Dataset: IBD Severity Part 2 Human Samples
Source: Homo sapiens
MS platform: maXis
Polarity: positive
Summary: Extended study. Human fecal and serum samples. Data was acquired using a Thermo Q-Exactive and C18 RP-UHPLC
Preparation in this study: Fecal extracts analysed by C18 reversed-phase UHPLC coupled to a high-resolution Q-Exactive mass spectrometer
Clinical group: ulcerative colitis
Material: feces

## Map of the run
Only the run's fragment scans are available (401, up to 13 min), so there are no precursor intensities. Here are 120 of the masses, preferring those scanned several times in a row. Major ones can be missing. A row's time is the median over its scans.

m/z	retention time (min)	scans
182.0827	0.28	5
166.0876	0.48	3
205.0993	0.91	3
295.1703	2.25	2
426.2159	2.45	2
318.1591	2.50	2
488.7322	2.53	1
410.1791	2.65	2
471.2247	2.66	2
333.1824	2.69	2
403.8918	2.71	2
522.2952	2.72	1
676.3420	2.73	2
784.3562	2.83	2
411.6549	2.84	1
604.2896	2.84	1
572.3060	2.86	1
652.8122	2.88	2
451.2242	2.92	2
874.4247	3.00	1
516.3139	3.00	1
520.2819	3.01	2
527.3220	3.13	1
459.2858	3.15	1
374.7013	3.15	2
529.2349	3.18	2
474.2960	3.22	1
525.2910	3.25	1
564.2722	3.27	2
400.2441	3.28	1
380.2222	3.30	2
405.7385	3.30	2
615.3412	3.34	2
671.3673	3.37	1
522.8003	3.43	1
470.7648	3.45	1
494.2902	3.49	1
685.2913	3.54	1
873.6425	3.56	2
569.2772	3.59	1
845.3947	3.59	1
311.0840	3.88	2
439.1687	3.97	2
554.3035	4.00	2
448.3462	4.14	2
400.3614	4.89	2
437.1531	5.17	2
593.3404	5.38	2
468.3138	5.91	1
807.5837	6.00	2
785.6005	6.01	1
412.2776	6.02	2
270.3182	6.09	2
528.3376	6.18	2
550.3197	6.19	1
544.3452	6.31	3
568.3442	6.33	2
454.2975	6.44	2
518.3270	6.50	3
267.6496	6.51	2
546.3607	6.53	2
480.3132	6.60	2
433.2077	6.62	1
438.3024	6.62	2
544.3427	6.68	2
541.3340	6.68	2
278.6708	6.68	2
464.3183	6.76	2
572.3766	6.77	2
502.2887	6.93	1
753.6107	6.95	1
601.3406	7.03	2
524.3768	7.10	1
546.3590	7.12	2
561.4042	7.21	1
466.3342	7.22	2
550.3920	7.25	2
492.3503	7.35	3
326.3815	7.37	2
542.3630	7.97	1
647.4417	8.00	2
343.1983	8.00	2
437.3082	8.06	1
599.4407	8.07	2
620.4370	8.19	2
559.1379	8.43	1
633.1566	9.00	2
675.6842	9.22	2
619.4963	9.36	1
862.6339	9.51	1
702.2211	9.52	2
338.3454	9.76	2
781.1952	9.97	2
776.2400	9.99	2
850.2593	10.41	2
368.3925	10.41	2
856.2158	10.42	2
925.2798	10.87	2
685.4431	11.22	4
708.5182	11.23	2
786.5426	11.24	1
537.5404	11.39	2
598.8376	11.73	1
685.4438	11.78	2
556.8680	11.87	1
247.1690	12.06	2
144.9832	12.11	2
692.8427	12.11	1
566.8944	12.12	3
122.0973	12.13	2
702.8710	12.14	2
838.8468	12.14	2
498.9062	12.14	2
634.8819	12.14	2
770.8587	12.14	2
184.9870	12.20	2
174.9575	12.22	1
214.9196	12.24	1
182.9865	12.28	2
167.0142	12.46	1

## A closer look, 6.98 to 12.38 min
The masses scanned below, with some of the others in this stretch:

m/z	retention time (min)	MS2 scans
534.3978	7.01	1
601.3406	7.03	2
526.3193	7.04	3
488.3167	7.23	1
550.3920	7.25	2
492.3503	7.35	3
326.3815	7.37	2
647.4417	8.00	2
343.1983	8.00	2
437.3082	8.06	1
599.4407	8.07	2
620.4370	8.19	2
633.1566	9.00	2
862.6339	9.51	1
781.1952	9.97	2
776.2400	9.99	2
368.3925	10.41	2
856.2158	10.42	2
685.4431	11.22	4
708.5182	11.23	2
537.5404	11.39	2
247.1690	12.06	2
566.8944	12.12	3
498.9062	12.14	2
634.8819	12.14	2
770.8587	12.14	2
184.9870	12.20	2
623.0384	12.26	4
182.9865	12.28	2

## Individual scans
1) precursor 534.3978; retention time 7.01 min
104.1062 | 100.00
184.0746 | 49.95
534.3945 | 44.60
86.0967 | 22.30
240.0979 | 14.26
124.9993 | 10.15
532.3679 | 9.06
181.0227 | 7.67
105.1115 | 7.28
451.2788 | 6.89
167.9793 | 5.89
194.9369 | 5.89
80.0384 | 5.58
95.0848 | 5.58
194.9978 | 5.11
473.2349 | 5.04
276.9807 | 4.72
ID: C28H57NO6P+; most likely C28H56NO6P as [M+H]+. No structure assigned. (p = 0.91). Likely class: Glycerophospholipids.
Peak formulas, by exact mass:
  86.0967: C5H12N+
  95.0848: C7H11+
  104.1062: C5H14NO+
  124.9993: C2H6O4P+
  240.0979: C8H19NO5P+
  534.3945: precursor

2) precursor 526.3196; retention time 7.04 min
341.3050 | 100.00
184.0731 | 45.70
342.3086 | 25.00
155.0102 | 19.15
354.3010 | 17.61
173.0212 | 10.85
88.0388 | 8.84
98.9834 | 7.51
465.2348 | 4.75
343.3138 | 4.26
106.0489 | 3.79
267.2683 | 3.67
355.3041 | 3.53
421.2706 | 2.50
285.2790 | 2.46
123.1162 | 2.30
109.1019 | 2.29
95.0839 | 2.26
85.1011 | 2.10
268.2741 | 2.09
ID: Tentatively the lipid LPS 18:0 (C24H48NO9P, [M+H]+). (p = 0.57).
Peak formulas, by exact mass:
  88.0388: C3H6NO2+
  98.9834: H4O4P+
  155.0102: C3H8O5P+
  184.0731: C5H15NO4P+
  341.3050: C21H41O3+ (C3H8NO6P lost)
  354.3010: C21H40NO3+ (C3H9O6P lost)

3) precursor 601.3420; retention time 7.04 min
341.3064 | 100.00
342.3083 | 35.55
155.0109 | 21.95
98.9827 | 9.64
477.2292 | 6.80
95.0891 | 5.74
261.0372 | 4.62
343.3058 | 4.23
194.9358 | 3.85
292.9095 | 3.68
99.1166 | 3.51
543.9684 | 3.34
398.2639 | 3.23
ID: Probably LPI 18:0, C27H53O12P, as [M+H]+. (p = 0.76).
Peak formulas, by exact mass:
  98.9827: H4O4P+
  341.3064: C21H41O3+

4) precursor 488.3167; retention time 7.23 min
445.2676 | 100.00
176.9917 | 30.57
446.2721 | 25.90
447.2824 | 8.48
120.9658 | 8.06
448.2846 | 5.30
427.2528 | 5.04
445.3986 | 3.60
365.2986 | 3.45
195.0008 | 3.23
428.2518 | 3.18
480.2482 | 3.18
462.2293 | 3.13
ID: Probably LPE O-18:1, C23H48NO6P, as [M+Na]+. (p = 0.71).
Peak formulas, by exact mass:
  176.9917: C3H7NaO5P+
  427.2528: C21H41NaO5P+ (C2H7NO lost)
  445.2676: C21H43NaO6P+ (C2H5N lost)

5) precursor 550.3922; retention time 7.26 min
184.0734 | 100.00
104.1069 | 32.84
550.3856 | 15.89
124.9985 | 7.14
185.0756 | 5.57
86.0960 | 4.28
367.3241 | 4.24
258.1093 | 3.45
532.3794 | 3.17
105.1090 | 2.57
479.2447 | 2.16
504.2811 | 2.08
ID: Lipid LPC 20:1 (C28H56NO7P, [M+H]+); chains and positions are not fixed. A better scan would help confirm this. (p = 0.93).
Peak formulas, by exact mass:
  86.0960: C5H12N+
  104.1069: C5H14NO+
  124.9985: C2H6O4P+
  550.3856: precursor

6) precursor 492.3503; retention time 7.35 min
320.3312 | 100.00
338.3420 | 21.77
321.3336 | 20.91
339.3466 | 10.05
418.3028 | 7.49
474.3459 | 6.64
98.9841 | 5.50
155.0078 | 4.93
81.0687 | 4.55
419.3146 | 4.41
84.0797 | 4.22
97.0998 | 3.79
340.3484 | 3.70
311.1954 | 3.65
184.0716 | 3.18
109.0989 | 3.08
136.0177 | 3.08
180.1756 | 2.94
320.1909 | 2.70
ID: Probably LPE O-20:2, C25H50NO6P, as [M+H]+. (p = 0.86).
Peak formulas, by exact mass:
  81.0687: C6H9+
  84.0797: C5H10N+
  98.9841: H4O4P+
  320.3312: C22H42N+ (C3H9O6P lost)
  338.3420: C22H44NO+ (C3H7O5P lost)
  418.3028: C22H45NO4P+ (C3H6O2 lost)

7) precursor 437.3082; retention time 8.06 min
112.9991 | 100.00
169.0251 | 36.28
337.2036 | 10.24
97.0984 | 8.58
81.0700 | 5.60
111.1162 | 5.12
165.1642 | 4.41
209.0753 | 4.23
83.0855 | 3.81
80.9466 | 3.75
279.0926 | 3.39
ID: C22H46O6P+; most likely C22H45O6P as [M+H]+. No structure assigned. (p = 0.72).
Peak formulas, by exact mass:
  81.0700: C6H9+
  111.1162: C8H15+
  112.9991: CH6O4P+
  165.1642: C12H21+
  169.0251: C4H10O5P+
Ranked candidates for C22H45O6P [M+H]+:
  CCCCCCCCC=CCCCCCCCCOCC(O)COP(=O)(O)OC (in silico) (14%)
  CCCCCCCCCCCCCCCCCC1OCC(COP(=O)(O)OC)O1 (in silico) (3%)
  not listed (83%)

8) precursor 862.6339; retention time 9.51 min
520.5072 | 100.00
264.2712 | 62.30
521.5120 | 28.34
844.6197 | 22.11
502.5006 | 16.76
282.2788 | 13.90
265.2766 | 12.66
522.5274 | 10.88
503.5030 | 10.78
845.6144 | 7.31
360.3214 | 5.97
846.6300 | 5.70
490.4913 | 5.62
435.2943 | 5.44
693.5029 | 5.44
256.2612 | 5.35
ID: Tentatively the lipid Hex2Cer 34:1;O2 (C46H87NO13, [M+H]+). (p = 0.61).
Peak formulas, by exact mass:
  256.2612: C16H34NO+
  264.2712: C18H34N+
  282.2788: C18H36NO+
  435.2943: C22H43O8+
  502.5006: C34H64NO+
  520.5072: C34H66NO2+
  522.5274: C34H68NO2+
  844.6197: C46H86NO12+ (H2O lost)

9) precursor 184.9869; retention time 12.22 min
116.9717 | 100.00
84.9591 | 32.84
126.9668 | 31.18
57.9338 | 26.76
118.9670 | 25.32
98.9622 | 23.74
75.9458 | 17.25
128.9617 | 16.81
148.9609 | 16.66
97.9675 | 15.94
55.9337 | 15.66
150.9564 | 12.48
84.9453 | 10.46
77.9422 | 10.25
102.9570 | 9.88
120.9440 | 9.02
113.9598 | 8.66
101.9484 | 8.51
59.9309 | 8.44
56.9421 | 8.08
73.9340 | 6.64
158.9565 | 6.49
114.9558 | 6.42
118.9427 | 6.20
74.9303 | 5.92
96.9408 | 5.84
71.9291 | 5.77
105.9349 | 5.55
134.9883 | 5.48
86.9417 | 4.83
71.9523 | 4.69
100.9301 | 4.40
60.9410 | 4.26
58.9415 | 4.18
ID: Likely inorganic or metal-containing ion. (p = 0.80)

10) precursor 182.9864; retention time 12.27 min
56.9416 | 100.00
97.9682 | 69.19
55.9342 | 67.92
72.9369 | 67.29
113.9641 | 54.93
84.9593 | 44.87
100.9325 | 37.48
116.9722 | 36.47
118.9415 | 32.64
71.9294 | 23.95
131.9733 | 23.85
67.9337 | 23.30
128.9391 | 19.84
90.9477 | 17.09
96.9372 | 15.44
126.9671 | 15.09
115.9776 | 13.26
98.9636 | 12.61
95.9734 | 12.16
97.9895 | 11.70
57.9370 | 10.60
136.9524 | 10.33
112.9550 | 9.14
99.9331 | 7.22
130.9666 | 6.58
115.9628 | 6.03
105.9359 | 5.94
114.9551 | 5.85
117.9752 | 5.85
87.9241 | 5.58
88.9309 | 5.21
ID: Likely inorganic or metal-containing ion. (p = 0.80)

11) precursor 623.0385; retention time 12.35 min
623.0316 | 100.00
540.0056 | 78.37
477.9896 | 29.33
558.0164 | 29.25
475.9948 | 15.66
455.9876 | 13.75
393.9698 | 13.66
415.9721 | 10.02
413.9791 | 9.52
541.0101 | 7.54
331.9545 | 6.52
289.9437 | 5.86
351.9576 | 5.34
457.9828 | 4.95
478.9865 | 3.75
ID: Likely inorganic or metal-containing ion. A better scan would help confirm this. (p = 0.77)

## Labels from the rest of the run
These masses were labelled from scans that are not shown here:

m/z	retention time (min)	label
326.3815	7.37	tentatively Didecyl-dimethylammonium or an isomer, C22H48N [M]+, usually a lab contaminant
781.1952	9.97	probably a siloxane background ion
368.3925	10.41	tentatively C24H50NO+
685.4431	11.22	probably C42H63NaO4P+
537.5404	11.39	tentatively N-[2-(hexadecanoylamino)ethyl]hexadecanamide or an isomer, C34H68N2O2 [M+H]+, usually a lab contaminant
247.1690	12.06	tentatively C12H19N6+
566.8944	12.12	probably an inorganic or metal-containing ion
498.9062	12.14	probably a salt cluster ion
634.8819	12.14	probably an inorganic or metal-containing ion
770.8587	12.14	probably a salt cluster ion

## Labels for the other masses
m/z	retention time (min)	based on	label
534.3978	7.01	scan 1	probably C28H56NO6P [M+H]+
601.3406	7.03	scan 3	likely LPI 18:0, C27H53O12P [M+H]+
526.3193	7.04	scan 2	tentatively LPS 18:0, C24H48NO9P [M+H]+
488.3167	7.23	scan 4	likely LPE O-18:1, C23H48NO6P [M+Na]+
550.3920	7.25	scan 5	likely LPC 20:1, C28H56NO7P [M+H]+
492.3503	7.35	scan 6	likely LPE O-20:2, C25H50NO6P [M+H]+
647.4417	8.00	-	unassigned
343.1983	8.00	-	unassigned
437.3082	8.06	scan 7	probably C22H45O6P [M+H]+
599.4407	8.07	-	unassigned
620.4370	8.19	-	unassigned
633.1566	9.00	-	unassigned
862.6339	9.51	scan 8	tentatively Hex2Cer 34:1;O2, C46H87NO13 [M+H]+
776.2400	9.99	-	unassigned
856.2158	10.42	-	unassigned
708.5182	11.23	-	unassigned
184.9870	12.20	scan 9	probably an inorganic or metal-containing ion
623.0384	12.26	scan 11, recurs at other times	probably an inorganic or metal-containing ion (perhaps background, or a peak's tail)
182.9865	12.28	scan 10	probably an inorganic or metal-containing ion